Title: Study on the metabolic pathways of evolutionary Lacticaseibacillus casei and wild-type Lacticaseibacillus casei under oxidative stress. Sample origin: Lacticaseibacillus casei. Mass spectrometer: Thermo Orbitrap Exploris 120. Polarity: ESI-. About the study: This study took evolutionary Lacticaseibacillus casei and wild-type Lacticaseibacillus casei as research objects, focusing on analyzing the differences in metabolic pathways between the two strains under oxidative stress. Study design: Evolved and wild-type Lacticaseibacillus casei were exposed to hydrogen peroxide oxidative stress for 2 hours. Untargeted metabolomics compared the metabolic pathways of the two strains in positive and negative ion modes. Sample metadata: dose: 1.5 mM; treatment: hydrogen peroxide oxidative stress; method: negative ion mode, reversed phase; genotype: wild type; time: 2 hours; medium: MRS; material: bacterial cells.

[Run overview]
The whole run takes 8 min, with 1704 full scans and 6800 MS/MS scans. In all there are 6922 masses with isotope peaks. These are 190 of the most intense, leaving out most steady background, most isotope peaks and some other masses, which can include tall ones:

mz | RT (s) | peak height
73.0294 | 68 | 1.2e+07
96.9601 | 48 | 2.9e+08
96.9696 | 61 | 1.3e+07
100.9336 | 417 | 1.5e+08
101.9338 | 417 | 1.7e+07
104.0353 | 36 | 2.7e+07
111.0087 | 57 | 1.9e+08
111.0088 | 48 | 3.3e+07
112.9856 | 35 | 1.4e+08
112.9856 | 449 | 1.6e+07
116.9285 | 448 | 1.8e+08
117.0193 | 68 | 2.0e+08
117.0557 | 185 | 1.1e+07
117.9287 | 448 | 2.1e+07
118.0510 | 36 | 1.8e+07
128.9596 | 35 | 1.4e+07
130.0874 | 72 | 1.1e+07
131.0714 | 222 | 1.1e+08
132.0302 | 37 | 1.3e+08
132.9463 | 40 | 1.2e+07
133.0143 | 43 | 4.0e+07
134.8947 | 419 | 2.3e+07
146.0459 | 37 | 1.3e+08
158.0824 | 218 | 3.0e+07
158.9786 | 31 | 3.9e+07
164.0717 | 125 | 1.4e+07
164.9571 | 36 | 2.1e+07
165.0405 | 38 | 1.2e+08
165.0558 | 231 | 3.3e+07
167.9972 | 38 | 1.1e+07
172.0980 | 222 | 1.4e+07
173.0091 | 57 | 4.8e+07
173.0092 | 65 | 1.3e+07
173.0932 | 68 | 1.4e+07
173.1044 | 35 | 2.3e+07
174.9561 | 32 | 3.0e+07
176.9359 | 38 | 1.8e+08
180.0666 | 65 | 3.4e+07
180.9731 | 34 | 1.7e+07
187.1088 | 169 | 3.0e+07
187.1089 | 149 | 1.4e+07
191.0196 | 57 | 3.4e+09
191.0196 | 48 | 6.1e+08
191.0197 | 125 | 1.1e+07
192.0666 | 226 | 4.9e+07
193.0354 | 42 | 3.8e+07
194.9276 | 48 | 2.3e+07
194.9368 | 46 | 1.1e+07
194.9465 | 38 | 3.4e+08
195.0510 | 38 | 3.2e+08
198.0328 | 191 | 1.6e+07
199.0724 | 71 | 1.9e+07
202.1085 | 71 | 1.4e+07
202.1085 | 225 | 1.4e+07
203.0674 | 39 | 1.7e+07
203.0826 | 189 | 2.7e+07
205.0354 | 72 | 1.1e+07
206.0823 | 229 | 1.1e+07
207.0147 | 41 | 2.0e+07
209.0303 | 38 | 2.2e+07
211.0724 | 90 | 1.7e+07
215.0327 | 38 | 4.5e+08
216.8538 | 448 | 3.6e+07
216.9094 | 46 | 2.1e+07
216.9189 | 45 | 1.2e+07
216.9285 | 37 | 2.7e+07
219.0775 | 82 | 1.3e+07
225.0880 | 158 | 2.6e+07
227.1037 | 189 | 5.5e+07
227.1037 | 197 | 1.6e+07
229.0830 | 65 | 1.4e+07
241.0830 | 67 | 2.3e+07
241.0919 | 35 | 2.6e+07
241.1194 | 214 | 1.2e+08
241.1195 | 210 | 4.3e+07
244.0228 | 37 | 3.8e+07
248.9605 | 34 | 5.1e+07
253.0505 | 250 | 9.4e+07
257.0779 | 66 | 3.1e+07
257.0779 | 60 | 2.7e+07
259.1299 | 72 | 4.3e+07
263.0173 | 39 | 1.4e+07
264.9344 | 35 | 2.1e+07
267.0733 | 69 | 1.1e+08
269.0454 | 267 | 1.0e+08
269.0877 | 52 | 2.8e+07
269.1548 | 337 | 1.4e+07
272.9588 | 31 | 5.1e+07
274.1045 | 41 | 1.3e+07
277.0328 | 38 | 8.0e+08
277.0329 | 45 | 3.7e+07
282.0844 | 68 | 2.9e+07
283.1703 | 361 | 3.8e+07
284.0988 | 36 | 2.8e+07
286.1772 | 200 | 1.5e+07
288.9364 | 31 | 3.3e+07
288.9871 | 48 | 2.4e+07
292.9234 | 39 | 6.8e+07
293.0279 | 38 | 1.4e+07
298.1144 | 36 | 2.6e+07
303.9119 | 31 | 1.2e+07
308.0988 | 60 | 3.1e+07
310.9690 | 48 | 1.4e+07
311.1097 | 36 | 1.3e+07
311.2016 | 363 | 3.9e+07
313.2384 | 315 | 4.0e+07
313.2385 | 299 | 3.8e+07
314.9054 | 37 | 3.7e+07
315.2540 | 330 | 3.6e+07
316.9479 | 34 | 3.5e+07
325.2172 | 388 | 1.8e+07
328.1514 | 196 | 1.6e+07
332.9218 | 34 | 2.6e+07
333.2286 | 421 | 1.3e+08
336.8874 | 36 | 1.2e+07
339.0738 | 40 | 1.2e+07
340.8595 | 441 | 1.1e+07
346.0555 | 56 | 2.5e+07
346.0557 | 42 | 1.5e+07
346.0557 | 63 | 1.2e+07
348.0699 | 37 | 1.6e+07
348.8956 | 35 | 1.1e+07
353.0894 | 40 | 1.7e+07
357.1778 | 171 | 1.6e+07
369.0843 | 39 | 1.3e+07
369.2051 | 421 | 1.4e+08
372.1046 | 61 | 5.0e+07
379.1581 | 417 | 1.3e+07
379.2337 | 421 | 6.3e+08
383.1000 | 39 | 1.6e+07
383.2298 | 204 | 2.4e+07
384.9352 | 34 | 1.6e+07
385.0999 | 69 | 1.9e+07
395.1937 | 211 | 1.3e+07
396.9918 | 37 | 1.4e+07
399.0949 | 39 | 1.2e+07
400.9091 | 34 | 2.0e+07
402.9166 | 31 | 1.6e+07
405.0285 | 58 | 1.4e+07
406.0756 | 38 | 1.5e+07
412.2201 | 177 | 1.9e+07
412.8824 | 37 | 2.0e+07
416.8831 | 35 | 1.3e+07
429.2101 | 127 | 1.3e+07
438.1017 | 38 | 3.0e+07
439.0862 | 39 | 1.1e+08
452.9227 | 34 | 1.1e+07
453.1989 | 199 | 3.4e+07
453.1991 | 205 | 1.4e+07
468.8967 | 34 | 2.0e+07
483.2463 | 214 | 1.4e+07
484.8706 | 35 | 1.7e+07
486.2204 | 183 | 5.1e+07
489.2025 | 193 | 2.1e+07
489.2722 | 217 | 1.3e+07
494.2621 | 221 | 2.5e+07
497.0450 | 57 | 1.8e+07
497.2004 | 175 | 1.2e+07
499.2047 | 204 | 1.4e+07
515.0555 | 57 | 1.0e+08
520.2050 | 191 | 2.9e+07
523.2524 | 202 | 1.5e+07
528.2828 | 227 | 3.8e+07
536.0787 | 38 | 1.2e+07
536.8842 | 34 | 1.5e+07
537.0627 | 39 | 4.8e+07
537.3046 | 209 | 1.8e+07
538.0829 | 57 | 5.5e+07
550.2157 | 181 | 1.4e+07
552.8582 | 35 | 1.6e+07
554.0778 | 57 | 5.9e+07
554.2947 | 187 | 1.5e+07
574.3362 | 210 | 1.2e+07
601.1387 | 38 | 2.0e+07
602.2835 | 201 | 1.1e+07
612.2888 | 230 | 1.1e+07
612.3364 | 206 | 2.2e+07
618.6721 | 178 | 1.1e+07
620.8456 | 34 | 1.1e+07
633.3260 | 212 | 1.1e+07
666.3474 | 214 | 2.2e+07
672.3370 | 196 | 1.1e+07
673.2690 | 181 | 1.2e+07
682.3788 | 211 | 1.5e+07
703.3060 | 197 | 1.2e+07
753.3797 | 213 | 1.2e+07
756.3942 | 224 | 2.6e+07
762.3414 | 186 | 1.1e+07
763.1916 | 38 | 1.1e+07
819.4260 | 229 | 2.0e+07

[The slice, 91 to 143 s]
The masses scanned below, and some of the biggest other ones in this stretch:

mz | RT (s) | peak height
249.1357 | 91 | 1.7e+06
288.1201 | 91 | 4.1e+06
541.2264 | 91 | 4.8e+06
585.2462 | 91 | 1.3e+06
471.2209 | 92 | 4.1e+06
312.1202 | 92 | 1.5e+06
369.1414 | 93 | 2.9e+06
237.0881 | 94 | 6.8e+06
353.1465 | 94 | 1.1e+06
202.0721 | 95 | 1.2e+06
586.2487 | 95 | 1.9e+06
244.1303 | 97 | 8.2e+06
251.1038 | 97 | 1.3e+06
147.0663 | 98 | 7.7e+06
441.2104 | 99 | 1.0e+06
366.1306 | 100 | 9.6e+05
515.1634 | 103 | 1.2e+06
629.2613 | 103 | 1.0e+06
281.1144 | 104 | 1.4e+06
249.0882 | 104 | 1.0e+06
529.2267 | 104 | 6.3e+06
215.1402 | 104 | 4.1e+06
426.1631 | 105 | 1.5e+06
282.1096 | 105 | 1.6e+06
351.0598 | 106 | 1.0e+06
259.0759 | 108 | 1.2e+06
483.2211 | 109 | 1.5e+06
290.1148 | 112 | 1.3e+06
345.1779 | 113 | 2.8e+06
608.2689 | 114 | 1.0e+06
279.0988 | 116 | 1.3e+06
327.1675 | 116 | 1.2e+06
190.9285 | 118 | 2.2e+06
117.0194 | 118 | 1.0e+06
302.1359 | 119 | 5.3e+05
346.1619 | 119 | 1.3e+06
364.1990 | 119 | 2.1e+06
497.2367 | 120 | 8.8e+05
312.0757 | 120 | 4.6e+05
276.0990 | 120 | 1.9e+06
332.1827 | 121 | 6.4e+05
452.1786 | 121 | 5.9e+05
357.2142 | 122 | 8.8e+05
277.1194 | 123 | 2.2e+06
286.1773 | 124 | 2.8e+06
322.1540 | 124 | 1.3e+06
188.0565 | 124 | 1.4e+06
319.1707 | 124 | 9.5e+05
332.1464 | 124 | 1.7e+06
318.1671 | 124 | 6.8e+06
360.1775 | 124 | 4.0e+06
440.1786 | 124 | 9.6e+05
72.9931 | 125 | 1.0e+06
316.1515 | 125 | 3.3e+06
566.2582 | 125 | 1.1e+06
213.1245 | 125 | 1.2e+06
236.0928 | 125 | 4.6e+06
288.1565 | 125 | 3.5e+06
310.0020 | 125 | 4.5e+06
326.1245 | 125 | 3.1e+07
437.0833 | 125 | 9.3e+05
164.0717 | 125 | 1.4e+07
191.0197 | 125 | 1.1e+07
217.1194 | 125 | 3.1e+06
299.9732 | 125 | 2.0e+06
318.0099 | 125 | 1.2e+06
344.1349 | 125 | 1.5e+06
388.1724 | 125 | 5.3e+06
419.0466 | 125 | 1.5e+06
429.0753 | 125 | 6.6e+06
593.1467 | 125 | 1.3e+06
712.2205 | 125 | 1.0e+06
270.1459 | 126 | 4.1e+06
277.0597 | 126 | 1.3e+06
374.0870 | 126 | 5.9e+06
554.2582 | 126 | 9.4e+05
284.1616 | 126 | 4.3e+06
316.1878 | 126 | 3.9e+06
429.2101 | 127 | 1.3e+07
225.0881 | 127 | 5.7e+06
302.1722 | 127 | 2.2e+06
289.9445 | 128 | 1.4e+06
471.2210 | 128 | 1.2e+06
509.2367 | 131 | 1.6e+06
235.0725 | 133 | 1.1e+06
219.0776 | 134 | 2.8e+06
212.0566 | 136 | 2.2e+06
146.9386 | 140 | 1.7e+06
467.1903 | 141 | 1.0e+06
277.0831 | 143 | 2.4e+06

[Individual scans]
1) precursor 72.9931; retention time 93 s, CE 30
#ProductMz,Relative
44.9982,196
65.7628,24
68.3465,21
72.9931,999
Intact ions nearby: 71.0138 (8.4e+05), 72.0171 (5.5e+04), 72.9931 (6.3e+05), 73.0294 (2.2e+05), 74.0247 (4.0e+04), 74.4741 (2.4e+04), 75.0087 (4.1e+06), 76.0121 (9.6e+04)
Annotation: C2HO3-; most likely C2H2O3 as [M-H]-. No structure assigned. A better scan would help confirm this.
Chance of each structure for C2H2O3 [M-H]-:
- glyoxylate, O=CC(=O)O 0.38
- 3-hydroxyoxiran-2-one, O=C1OC1O 0.04
- 2,4-dioxabicyclo[1.1.0]butan-1-ol, OC12OC1O2 0.04
- something else 0.54
Peak assignments:
- 44.9982 CHO2-
- 72.9931 C2HO3- (precursor)

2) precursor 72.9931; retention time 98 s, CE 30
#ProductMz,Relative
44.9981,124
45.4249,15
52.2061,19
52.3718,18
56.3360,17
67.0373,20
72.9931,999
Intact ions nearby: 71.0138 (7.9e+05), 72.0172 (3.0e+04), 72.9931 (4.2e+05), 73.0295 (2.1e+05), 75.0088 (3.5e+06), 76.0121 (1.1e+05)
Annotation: Ion formula C2HO3-; adduct and structure open.
Chance of each structure for C2H2O3 [M-H]-:
- glyoxylate, O=CC(=O)O 0.21
- something else 0.79
Peak assignments:
- 44.9981 CHO2-
- 72.9931 C2HO3- (precursor)

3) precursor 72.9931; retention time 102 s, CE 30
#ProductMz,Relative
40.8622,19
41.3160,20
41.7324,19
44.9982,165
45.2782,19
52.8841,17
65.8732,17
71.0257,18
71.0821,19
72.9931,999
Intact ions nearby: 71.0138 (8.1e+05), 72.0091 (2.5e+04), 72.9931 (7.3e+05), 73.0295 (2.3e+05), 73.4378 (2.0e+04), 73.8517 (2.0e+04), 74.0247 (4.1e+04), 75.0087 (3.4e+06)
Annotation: C2HO3-; most likely C2H2O3 as [M-H]-. No structure assigned.

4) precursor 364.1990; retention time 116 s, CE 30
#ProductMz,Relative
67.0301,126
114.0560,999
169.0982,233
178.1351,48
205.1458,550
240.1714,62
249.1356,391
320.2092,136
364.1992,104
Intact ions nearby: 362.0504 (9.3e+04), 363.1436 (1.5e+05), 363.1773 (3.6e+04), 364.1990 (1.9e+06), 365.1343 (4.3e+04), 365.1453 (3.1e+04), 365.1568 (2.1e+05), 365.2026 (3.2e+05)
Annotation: Ion formula C17H26N5O4-; adduct and structure open.
Peak assignments:
- 67.0301 C3H3N2-
- 114.0560 C5H8NO2-
- 169.0982 C8H13N2O2-
- 178.1351 C10H16N3-
- 205.1458 C11H17N4-
- 240.1714 C12H22N3O2-
- 249.1356 C12H17N4O2-
- 320.2092 C16H26N5O2-
- 364.1992 C17H26N5O4- (precursor)

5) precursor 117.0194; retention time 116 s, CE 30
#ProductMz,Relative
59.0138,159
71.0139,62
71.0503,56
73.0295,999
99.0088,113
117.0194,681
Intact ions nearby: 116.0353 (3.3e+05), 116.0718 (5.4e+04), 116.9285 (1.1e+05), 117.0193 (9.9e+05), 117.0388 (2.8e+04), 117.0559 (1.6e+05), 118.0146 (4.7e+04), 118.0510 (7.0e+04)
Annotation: Ion formula C4H5O4-; adduct and structure open.
Peak assignments:
- 59.0138 C2H3O2-
- 71.0139 C3H3O2-
- 73.0295 C3H5O2-
- 99.0088 C4H3O3-
- 117.0194 C4H5O4- (precursor)

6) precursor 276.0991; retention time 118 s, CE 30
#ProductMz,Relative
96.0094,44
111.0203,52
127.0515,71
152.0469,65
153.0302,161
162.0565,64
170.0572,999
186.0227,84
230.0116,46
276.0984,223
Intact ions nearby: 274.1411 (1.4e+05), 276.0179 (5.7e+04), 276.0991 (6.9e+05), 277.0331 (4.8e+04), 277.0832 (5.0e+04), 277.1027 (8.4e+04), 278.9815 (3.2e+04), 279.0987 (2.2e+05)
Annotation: Ion formula C13H14N3O4-; adduct and structure open. Likely class: Carboxylic acids and derivatives.
Peak assignments:
- 96.0094 C4H2NO2-
- 111.0203 C4H3N2O2-
- 127.0515 C5H7N2O2-
- 152.0469 C6H6N3O2-
- 153.0302 C6H5N2O3-
- 162.0565 C9H8NO2-
- 170.0572 C6H8N3O3-
- 276.0984 C13H14N3O4- (precursor)

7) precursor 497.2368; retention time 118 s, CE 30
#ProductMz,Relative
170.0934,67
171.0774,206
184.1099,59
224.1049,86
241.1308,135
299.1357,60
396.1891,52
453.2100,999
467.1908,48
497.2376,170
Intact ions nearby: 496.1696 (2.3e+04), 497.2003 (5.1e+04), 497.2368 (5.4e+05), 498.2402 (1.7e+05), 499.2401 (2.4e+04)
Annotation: C21H33N6O8-; most likely C21H34N6O8 as [M-H]-. No structure assigned. Likely class: Polypeptides.
Peak assignments:
- 170.0934 C7H12N3O2-
- 171.0774 C7H11N2O3-
- 184.1099 C8H14N3O2-
- 224.1049 C10H14N3O3-
- 241.1308 C10H17N4O3-
- 299.1357 C12H19N4O5-
- 396.1891 C17H26N5O6-
- 453.2100 C19H29N6O7-
- 467.1908 C19H27N6O8-
- 497.2376 C21H33N6O8- (precursor)

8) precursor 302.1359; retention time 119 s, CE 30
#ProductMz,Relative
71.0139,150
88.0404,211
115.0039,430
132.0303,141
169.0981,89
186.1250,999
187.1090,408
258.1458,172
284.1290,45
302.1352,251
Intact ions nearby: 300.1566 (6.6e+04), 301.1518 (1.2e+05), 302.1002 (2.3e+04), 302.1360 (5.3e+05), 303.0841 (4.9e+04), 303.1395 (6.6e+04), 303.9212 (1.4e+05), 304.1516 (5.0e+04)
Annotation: Ion formula C12H20N3O6-; adduct and structure open.
Peak assignments:
- 71.0139 C3H3O2-
- 88.0404 C3H6NO2-
- 115.0039 C4H3O4-
- 132.0303 C4H6NO4-
- 169.0981 C8H13N2O2-
- 186.1250 C8H16N3O2-
- 187.1090 C8H15N2O3-
- 258.1458 C11H20N3O4-
- 302.1352 C12H20N3O6- (precursor)

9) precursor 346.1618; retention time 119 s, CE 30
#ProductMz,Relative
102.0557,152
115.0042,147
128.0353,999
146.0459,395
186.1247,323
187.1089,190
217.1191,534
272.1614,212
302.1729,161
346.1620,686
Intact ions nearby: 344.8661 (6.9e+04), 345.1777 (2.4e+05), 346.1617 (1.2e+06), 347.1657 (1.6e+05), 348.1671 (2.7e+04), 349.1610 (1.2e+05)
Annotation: C14H24N3O7-; most likely C14H25N3O7 as [M-H]-. No structure assigned. Likely class: Polypeptides.
Chance of each structure for C14H25N3O7 [M-H]-:
- Leu-Ser-Glu, CC(C)CC(N)C(=O)NC(CO)C(=O)NC(CCC(=O)O)C(=O)O 0.06
- Ile-Ser-Glu, CCC(C)C(N)C(=O)NC(CO)C(=O)NC(CCC(=O)O)C(=O)O 0.03
- Ser-Leu-Glu, CC(C)CC(NC(=O)C(N)CO)C(=O)NC(CCC(=O)O)C(=O)O 0.03
- something else 0.88
Peak assignments:
- 102.0557 C4H8NO2-
- 115.0042 C4H3O4-
- 128.0353 C5H6NO3-
- 146.0459 C5H8NO4-
- 186.1247 C8H16N3O2-
- 187.1089 C8H15N2O3-
- 217.1191 C9H17N2O4-
- 272.1614 C12H22N3O4-
- 302.1729 C13H24N3O5-
- 346.1620 C14H24N3O7- (precursor)

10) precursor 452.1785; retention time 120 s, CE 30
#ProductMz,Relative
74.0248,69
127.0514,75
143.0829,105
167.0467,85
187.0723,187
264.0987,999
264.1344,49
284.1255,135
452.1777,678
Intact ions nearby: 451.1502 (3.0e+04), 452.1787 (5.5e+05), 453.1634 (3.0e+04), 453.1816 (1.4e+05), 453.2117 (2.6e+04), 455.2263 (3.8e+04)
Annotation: C19H26N5O8-; most likely C19H27N5O8 as [M-H]-. No structure assigned. Likely class: Polypeptides.
Chance of each structure for C19H27N5O8 [M-H]-:
- O=C(O)CNC(=O)C1CC(O)CN1C(=O)C1CCCN1C(=O)CNC(=O)C1CCC(=O)N1 (in silico) 0.19
- something else 0.81
Peak assignments:
- 74.0248 C2H4NO2-
- 127.0514 C5H7N2O2-
- 143.0829 C6H11N2O2-
- 167.0467 C7H7N2O3-
- 187.0723 C7H11N2O4-
- 264.0987 C12H14N3O4-
- 264.1344 C13H18N3O3-
- 284.1255 C12H18N3O5-
- 452.1777 C19H26N5O8- (precursor)

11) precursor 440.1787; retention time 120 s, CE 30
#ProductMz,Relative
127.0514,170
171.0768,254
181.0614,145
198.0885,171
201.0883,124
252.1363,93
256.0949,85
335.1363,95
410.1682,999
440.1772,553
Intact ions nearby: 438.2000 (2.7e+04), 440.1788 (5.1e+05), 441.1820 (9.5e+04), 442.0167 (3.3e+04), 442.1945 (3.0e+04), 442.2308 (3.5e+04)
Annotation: C18H26N5O8-; most likely C18H27N5O8 as [M-H]-. No structure assigned. Likely class: Polypeptides.
Chance of each structure for C18H27N5O8 [M-H]-:
- CC(NC(=O)C1CCC(=O)N1)C(=O)NCC(=O)N1CCCC1C(=O)NC(CO)C(=O)O (in silico) 0.15
- CC(NC(=O)C1CCC(=O)N1)C(=O)N1CCCC1C(=O)NCC(=O)NC(CO)C(=O)O (in silico) 0.07
- something else 0.78
Peak assignments:
- 127.0514 C5H7N2O2-
- 171.0768 C7H11N2O3-
- 181.0614 C8H9N2O3-
- 198.0885 C8H12N3O3-
- 201.0883 C8H13N2O4-
- 335.1363 C15H19N4O5-
- 410.1682 C17H24N5O7-
- 440.1772 C18H26N5O8- (precursor)

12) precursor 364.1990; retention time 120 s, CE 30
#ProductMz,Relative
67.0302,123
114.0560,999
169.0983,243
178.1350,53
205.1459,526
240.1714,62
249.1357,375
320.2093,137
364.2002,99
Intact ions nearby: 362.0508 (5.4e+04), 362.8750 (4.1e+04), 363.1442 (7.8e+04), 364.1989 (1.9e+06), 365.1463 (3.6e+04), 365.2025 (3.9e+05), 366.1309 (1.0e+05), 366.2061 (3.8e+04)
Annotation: Ion formula C17H26N5O4-; adduct and structure open.
Peak assignments:
- 67.0302 C3H3N2-
- 114.0560 C5H8NO2-
- 169.0983 C8H13N2O2-
- 178.1350 C10H16N3-
- 205.1459 C11H17N4-
- 240.1714 C12H22N3O2-
- 249.1357 C12H17N4O2-
- 320.2093 C16H26N5O2-
- 364.2002 C17H26N5O4- (precursor)

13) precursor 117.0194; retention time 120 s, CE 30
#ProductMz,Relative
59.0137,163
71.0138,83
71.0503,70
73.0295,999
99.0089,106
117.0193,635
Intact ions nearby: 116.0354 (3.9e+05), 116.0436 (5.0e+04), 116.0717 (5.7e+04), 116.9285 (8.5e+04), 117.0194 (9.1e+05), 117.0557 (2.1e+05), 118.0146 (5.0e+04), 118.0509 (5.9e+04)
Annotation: Ion formula C4H5O4-; adduct and structure open.
Peak assignments:
- 59.0137 C2H3O2-
- 71.0138 C3H3O2-
- 73.0295 C3H5O2-
- 99.0089 C4H3O3-
- 117.0193 C4H5O4- (precursor)

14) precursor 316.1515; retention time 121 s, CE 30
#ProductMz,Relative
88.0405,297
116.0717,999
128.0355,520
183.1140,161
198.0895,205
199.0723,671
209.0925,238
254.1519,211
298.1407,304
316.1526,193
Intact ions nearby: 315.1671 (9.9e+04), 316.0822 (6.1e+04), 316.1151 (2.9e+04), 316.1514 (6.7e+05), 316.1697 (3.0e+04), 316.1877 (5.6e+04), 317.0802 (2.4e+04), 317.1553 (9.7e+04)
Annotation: Ion formula C13H22N3O6-; adduct and structure open.
Peak assignments:
- 88.0405 C3H6NO2-
- 116.0717 C5H10NO2-
- 128.0355 C5H6NO3-
- 183.1140 C9H15N2O2-
- 198.0895 C10H14O4-•
- 199.0723 C8H11N2O4-
- 209.0925 C10H13N2O3-
- 254.1519 C12H20N3O3-
- 298.1407 C13H20N3O5-
- 316.1526 C13H22N3O6- (precursor)

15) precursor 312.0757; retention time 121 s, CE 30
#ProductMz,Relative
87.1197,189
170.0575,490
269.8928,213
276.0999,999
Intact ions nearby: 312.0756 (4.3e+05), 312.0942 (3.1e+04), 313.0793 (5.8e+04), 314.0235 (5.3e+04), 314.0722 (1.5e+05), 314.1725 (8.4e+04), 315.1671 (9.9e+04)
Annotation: Ion formula C13H15ClN3O4-; adduct and structure open.
Peak assignments:
- 170.0575 C6H8N3O3-
- 276.0999 C13H14N3O4-

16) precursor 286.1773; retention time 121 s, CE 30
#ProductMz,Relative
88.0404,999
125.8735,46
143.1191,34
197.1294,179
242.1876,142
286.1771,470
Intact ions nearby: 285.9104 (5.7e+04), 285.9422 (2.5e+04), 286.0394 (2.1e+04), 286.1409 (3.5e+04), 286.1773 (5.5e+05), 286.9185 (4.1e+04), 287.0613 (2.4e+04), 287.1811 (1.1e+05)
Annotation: Ion formula C13H24N3O4-; adduct and structure open. Likely class: Polypeptides.
Peak assignments:
- 88.0404 C3H6NO2-
- 197.1294 C10H17N2O2-
- 242.1876 C12H24N3O2-
- 286.1771 C13H24N3O4- (precursor)

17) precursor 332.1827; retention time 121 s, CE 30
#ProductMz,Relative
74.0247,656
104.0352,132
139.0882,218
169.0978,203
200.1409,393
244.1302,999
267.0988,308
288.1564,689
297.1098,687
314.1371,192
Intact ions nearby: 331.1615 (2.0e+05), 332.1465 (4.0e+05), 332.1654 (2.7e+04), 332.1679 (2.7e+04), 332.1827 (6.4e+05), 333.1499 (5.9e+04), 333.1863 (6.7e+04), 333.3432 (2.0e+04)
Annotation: Ion formula C14H26N3O6-; adduct and structure open. Likely class: Polypeptides.
Peak assignments:
- 74.0247 C2H4NO2-
- 104.0352 C3H6NO3-
- 139.0882 C7H11N2O-
- 169.0978 C8H13N2O2-
- 200.1409 C9H18N3O2-
- 244.1302 C10H18N3O4-
- 288.1564 C12H22N3O5-

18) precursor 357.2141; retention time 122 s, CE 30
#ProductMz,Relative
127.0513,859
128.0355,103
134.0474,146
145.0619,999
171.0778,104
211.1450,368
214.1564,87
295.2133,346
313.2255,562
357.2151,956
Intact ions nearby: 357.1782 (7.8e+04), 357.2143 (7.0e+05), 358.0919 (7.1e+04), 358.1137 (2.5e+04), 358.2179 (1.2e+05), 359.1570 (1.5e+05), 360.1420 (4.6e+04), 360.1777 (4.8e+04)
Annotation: Ion formula C16H29N4O5-; adduct and structure open. Likely class: Polypeptides.
Peak assignments:
- 127.0513 C5H7N2O2-
- 128.0355 C5H6NO3-
- 145.0619 C5H9N2O3-
- 171.0778 C7H11N2O3-
- 211.1450 C11H19N2O2-
- 214.1564 C10H20N3O2-
- 295.2133 C15H27N4O2-
- 313.2255 C15H29N4O3-
- 357.2151 C16H29N4O5- (precursor)

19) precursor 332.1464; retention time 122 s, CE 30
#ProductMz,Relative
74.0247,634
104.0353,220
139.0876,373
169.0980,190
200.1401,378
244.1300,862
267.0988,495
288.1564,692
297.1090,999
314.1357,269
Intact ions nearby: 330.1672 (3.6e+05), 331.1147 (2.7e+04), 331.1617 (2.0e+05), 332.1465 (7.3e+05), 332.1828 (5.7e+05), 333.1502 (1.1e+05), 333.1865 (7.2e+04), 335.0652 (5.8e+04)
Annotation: C13H22N3O7-; most likely C13H23N3O7 as [M-H]-. No structure assigned.
Chance of each structure for C13H23N3O7 [M-H]-:
- Asp-Leu-Ser, CC(C)CC(NC(=O)C(N)CC(=O)O)C(=O)NC(CO)C(=O)O 0.10
- Asp-Ile-Ser, CCC(C)C(NC(=O)C(N)CC(=O)O)C(=O)NC(CO)C(=O)O 0.06
- something else 0.84
Peak assignments:
- 74.0247 C2H4NO2-
- 104.0353 C3H6NO3-
- 139.0876 C7H11N2O-
- 169.0980 C8H13N2O2-
- 200.1401 C9H18N3O2-
- 244.1300 C10H18N3O4-
- 267.0988 C12H15N2O5-
- 288.1564 C12H22N3O5-
- 297.1090 C13H17N2O6-
- 314.1357 C13H20N3O6-

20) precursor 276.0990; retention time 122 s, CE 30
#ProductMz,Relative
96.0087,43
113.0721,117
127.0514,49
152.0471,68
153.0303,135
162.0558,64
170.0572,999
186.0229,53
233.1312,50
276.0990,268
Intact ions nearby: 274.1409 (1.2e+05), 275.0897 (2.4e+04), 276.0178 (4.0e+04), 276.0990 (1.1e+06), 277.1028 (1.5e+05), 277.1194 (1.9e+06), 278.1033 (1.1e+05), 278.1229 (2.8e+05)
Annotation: Ion formula C13H14N3O4-; adduct and structure open. Likely class: Carboxylic acids and derivatives.
Peak assignments:
- 96.0087 C4H2NO2-
- 113.0721 C5H9N2O-
- 127.0514 C5H7N2O2-
- 152.0471 C6H6N3O2-
- 153.0303 C6H5N2O3-
- 162.0558 C9H8NO2-
- 170.0572 C6H8N3O3-
- 276.0990 C13H14N3O4- (precursor)

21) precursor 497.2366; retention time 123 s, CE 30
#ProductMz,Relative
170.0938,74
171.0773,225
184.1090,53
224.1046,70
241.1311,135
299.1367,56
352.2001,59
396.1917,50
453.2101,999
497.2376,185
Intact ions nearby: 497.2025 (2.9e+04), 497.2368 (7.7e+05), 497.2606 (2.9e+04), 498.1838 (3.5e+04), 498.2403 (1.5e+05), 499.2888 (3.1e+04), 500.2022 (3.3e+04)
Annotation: C21H33N6O8-; most likely C21H34N6O8 as [M-H]-. No structure assigned. Likely class: Polypeptides.
Peak assignments:
- 170.0938 C7H12N3O2-
- 171.0773 C7H11N2O3-
- 184.1090 C8H14N3O2-
- 224.1046 C10H14N3O3-
- 241.1311 C10H17N4O3-
- 299.1367 C12H19N4O5-
- 453.2101 C19H29N6O7-
- 497.2376 C21H33N6O8- (precursor)

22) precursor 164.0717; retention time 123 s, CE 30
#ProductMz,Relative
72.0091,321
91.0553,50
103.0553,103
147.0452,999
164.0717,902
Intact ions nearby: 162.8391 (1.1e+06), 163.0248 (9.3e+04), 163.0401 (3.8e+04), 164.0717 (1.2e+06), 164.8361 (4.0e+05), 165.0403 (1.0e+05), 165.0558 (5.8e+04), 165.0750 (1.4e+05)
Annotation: Ion formula C9H10NO2-; adduct and structure open. Likely class: Carboxylic acids and derivatives. May be an in-source fragment.
Peak assignments:
- 72.0091 C2H2NO2-
- 91.0553 C7H7-
- 103.0553 C8H7-
- 147.0452 C9H7O2-
- 164.0717 C9H10NO2- (precursor)

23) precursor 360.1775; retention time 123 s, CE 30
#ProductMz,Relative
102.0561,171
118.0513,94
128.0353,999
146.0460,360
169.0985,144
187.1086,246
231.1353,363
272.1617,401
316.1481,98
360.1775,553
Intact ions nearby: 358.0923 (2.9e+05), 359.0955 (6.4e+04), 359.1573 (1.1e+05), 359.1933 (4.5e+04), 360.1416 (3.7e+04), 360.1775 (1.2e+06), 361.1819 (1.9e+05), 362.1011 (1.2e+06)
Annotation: Ion formula C15H26N3O7-; adduct and structure open. Likely class: Polypeptides.
Peak assignments:
- 102.0561 C4H8NO2-
- 118.0513 C4H8NO3-
- 128.0353 C5H6NO3-
- 146.0460 C5H8NO4-
- 169.0985 C8H13N2O2-
- 187.1086 C8H15N2O3-
- 231.1353 C10H19N2O4-
- 272.1617 C12H22N3O4-
- 360.1775 C15H26N3O7- (precursor)

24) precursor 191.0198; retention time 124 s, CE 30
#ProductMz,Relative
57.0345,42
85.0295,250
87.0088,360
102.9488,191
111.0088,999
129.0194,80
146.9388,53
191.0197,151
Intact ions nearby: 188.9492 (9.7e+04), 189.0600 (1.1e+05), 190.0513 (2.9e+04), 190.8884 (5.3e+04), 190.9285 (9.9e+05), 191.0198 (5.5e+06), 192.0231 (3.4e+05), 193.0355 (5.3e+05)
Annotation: Citric acid, C6H8O7, [M-H]-, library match (level 2). SMILES O=C(O)CC(O)(CC(=O)O)C(=O)O No standard was run, so an isomer is possible. Belongs to Carboxylic acids and derivatives.
Peak assignments:
- 57.0345 C3H5O-
- 85.0295 C4H5O2-
- 87.0088 C3H3O3-
- 111.0088 C5H3O3-
- 129.0194 C5H5O4-
- 191.0197 C6H7O7- (precursor)

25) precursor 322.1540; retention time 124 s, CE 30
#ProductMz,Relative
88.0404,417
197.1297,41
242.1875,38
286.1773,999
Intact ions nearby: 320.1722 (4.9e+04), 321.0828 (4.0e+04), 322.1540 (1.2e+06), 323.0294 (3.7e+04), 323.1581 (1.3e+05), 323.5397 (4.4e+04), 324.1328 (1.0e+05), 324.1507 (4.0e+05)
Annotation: C13H25ClN3O4-; most likely C13H25N3O4 as [M+Cl]-. No structure assigned.
Chance of each structure for C13H25N3O4 [M+Cl]-:
- Val-Val-Ala, CC(NC(=O)C(NC(=O)C(N)C(C)C)C(C)C)C(=O)O 0.13
- something else 0.87
Peak assignments:
- 88.0404 C3H6NO2-
- 197.1297 C10H17N2O2-
- 286.1773 C13H24N3O4-

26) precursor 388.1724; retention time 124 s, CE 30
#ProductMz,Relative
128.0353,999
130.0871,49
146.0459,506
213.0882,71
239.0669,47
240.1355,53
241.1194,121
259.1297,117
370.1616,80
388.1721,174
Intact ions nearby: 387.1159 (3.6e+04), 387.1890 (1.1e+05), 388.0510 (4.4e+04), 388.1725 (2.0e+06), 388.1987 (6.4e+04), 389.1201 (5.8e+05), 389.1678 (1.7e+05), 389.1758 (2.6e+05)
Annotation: C16H26N3O8-; most likely C16H27N3O8 as [M-H]-. No structure assigned.
Peak assignments:
- 128.0353 C5H6NO3-
- 130.0871 C6H12NO2-
- 146.0459 C5H8NO4-
- 213.0882 C9H13N2O4-
- 239.0669 C10H11N2O5-
- 240.1355 C11H18N3O3-
- 241.1194 C11H17N2O4-
- 259.1297 C11H19N2O5-
- 370.1616 C16H24N3O7-
- 388.1721 C16H26N3O8- (precursor)

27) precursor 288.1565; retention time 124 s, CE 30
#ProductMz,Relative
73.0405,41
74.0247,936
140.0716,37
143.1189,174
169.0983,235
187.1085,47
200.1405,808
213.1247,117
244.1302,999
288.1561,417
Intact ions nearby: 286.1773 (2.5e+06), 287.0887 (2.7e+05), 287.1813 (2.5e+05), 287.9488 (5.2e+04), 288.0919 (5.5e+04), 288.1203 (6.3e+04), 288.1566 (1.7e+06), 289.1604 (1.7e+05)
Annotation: Ion formula C12H22N3O5-; adduct and structure open.
Peak assignments:
- 73.0405 C2H5N2O-
- 74.0247 C2H4NO2-
- 143.1189 C7H15N2O-
- 169.0983 C8H13N2O2-
- 187.1085 C8H15N2O3-
- 200.1405 C9H18N3O2-
- 213.1247 C10H17N2O3-
- 244.1302 C10H18N3O4-
- 288.1561 C12H22N3O5- (precursor)

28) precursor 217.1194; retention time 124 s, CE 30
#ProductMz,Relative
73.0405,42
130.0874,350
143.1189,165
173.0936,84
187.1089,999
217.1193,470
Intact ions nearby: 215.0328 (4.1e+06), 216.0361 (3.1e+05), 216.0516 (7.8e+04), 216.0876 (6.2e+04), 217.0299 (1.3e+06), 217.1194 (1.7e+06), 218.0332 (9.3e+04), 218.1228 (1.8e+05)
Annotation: Ion formula C9H17N2O4-; adduct and structure open. Likely class: Carboxylic acids and derivatives. May be an in-source fragment.
Peak assignments:
- 73.0405 C2H5N2O-
- 130.0874 C6H12NO2-
- 143.1189 C7H15N2O-
- 173.0936 C7H13N2O3-
- 187.1089 C8H15N2O3-
- 217.1193 C9H17N2O4- (precursor)

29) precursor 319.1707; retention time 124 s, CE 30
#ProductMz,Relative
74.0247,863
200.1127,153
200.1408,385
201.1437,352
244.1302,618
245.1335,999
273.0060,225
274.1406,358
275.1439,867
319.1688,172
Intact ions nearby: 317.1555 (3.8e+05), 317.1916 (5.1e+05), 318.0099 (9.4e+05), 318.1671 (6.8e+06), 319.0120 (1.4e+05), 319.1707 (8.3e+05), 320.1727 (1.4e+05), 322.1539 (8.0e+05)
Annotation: Ion formula C13H24N3O6-; adduct and structure open. The selected precursor is its M+1 isotope peak.

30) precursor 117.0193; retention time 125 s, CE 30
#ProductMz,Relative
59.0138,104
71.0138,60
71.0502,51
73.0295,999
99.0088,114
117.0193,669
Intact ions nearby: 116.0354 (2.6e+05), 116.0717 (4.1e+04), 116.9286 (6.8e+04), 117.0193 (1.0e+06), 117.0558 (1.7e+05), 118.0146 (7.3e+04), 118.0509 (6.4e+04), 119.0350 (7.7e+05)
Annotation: Ion formula C4H5O4-; adduct and structure open.
Peak assignments:
- 59.0138 C2H3O2-
- 71.0138 C3H3O2-
- 73.0295 C3H5O2-
- 99.0088 C4H3O3-
- 117.0193 C4H5O4- (precursor)

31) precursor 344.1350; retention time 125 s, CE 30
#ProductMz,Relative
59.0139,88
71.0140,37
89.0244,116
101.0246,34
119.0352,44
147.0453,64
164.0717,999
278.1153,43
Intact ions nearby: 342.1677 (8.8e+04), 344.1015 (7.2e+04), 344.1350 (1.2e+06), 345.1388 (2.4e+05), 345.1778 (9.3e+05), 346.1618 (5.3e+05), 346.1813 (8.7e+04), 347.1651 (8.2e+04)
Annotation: Ion formula C15H22NO8-; adduct and structure open.
Peak assignments:
- 59.0139 C2H3O2-
- 89.0244 C3H5O3-
- 119.0352 C4H7O4-
- 147.0453 C9H7O2-
- 164.0717 C9H10NO2-

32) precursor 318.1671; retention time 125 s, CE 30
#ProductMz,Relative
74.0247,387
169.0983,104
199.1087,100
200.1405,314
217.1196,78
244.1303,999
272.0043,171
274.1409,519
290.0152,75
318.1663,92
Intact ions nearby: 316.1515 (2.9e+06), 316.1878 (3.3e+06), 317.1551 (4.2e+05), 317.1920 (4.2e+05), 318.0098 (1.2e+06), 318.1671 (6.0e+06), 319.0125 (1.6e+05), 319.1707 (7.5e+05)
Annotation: Ion formula C13H24N3O6-; adduct and structure open.
Peak assignments:
- 74.0247 C2H4NO2-
- 169.0983 C8H13N2O2-
- 199.1087 C9H15N2O3-
- 200.1405 C9H18N3O2-
- 217.1196 C9H17N2O4-
- 244.1303 C10H18N3O4-
- 274.1409 C11H20N3O5-
- 318.1663 C13H24N3O6- (precursor)

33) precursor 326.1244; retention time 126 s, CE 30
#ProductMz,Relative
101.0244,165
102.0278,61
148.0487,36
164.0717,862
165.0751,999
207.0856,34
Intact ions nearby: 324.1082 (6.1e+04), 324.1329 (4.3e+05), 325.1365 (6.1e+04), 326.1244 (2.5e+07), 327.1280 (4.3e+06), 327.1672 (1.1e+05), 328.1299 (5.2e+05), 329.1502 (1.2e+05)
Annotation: C15H20NO7-; most likely C15H21NO7 as [M-H]-. No structure assigned.
Peak assignments:
- 101.0244 C4H5O3-
- 164.0717 C9H10NO2-

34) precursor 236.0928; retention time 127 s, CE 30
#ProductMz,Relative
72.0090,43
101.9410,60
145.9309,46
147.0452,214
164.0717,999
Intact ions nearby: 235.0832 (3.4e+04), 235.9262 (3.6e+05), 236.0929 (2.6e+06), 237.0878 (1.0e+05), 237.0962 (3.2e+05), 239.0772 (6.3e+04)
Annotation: Ion formula C12H14NO4-; adduct and structure open. Likely class: Carboxylic acids and derivatives.
Peak assignments:
- 72.0090 C2H2NO2-
- 147.0452 C9H7O2-
- 164.0717 C9H10NO2-

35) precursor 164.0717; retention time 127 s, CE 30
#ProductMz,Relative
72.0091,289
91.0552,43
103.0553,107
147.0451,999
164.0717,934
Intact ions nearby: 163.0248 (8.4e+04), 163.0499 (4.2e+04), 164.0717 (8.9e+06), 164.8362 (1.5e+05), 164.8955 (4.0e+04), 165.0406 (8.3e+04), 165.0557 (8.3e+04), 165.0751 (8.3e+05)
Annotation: Appears at about the same time as scan 33, whose fragments include this mass, so it may be a piece formed before the scan. Without that clue: Best structure, with high confidence: Phenylalanine, NC(Cc1ccccc1)C(=O)O (C9H11NO2, [M-H]-). Likely class: Carboxylic acids and derivatives.
Chance of each structure for C9H11NO2 [M-H]-:
- Phenylalanine, NC(Cc1ccccc1)C(=O)O 0.97
- something else 0.03
Peak assignments:
- 72.0091 C2H2NO2-
- 91.0552 C7H7- (piece *Cc1ccccc1)
- 103.0553 C8H7-
- 147.0451 C9H7O2-
- 164.0717 C9H10NO2- (precursor)

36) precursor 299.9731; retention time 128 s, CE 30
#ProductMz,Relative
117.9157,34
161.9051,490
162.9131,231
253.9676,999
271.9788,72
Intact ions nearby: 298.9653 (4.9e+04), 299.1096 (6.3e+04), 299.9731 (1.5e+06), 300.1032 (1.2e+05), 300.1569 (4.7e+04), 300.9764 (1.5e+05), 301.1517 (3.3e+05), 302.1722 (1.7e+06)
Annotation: Reads as inorganic or metal-containing ion.

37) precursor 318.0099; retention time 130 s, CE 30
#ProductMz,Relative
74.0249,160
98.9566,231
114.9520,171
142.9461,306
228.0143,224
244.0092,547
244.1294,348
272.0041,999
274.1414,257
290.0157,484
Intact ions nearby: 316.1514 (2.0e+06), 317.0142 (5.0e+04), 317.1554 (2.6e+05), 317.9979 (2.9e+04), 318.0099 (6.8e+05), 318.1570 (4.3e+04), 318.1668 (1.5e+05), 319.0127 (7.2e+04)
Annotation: Losses from the precursor: CO to 290.0157, CH2O2 to 272.0041, C2H2O3 to 244.0092. Candidate ion formulas, none certain: C10H8NO11- 0.95. Under C10H8NO11-: fragment formulas: 290.0157 C9H8NO10-, 272.0041 C9H6NO9-, 244.0092 C8H6NO8-, 228.0143 C8H6NO7-, 74.0249 C2H4NO2-.

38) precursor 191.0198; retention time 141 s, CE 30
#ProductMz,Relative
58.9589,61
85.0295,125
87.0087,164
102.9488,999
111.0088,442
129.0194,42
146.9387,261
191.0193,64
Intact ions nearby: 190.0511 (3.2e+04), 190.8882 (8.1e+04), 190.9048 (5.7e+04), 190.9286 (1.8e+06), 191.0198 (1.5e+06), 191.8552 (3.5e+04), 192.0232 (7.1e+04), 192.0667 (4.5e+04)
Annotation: Ion formula C6H7O7-; adduct and structure open. Some main peaks are unassigned, so the spectrum may be mixed. The spectrum may be mixed.

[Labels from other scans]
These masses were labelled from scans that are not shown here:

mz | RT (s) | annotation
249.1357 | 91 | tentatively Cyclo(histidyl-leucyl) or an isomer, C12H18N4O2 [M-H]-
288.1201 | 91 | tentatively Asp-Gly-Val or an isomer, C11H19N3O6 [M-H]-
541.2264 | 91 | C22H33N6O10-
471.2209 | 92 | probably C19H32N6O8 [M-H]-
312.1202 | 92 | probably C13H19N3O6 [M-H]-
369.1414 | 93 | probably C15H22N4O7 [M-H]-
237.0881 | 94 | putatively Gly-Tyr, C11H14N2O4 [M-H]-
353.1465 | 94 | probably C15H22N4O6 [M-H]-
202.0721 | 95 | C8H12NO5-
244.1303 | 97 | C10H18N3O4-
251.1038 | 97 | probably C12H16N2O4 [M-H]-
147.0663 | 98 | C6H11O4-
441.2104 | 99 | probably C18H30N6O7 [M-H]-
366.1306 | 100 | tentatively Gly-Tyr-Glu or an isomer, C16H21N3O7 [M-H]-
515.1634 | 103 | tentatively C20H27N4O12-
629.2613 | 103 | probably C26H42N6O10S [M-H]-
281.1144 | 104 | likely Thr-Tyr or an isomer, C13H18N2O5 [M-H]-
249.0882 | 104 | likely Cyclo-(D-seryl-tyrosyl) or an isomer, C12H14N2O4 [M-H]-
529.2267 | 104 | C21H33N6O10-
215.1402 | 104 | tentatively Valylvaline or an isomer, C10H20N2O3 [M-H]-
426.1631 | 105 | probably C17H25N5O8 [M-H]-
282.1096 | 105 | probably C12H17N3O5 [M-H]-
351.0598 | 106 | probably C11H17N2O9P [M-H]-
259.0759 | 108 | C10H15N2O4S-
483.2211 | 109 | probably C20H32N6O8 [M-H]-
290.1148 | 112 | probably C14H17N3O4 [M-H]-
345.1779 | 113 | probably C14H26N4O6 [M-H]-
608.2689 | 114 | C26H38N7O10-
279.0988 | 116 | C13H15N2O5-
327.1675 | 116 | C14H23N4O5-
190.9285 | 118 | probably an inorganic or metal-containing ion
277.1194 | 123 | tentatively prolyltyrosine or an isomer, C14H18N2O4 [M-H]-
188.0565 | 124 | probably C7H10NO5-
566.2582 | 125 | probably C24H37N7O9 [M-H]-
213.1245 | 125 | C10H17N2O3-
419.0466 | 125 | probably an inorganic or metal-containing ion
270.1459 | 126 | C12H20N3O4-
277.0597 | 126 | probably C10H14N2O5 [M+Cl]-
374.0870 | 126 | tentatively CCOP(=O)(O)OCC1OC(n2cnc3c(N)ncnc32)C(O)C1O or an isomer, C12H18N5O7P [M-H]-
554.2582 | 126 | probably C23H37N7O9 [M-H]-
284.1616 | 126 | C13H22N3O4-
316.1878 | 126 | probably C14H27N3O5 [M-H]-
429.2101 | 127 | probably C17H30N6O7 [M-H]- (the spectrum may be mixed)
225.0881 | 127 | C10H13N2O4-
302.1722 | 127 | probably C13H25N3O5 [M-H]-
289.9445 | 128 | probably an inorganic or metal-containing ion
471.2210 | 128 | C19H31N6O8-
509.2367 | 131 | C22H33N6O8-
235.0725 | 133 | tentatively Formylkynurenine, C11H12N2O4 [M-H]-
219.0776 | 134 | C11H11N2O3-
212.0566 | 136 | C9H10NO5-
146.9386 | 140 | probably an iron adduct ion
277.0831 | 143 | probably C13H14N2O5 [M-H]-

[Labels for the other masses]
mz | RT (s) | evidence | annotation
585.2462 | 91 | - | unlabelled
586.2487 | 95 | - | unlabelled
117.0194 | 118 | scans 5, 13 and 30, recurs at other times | C4H5O4- (perhaps background, or a peak's tail)
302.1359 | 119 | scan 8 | C12H20N3O6-
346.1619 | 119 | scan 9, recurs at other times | probably C14H25N3O7 [M-H]- (perhaps background, or a peak's tail)
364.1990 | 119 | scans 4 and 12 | C17H26N5O4-
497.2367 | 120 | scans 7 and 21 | probably C21H34N6O8 [M-H]-
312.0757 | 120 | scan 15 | C13H15ClN3O4-
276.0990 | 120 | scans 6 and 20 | C13H14N3O4-
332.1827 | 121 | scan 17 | C14H26N3O6-
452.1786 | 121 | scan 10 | probably C19H27N5O8 [M-H]-
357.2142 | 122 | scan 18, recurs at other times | C16H29N4O5- (perhaps background, or a peak's tail)
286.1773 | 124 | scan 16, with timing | probably [M-H]- of the molecule that gives 322.1540 (C13H25N3O4)
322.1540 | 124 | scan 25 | probably C13H25N3O4 [M+Cl]-
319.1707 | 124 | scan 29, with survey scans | probably an isotope peak of 318.1671
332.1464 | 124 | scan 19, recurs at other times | probably C13H23N3O7 [M-H]- (perhaps background, or a peak's tail)
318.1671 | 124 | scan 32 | C13H24N3O6-
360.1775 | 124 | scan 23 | C15H26N3O7-
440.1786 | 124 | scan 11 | probably C18H27N5O8 [M-H]-
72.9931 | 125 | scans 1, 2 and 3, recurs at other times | probably C2H2O3 [M-H]- (perhaps background, or a peak's tail)
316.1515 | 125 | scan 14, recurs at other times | C13H22N3O6- (perhaps background, or a peak's tail)
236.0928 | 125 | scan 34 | C12H14NO4-
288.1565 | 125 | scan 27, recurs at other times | C12H22N3O5- (perhaps background, or a peak's tail)
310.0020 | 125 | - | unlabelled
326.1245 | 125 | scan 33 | probably C15H21NO7 [M-H]-
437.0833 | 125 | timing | probably [M+NO3]- of the molecule that gives 374.0870 (tentatively CCOP(=O)(O)OCC1OC(n2cnc3c(N)ncnc32)C(O)C1O or an isomer)
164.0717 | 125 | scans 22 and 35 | Phenylalanine, C9H11NO2 [M-H]-
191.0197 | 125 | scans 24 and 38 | putatively Citric acid, C6H8O7 [M-H]-
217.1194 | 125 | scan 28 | C9H17N2O4-
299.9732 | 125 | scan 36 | probably an inorganic or metal-containing ion
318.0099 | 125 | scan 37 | unlabelled
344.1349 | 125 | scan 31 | C15H22NO8-
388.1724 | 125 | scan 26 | probably C16H27N3O8 [M-H]-
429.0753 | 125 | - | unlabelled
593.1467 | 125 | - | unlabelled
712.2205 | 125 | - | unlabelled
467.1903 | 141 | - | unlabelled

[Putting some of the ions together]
- At 124 s, 2 masses probably come from one molecule, C13H25N3O4: 322.1540 [M+Cl]- and 286.1773 [M-H]-.
- At 126 s, 2 masses probably come from one molecule, tentatively CCOP(=O)(O)OCC1OC(n2cnc3c(N)ncnc32)C(O)C1O or an isomer (C12H18N5O7P): 374.0870 [M-H]- and 437.0833 [M+NO3]-.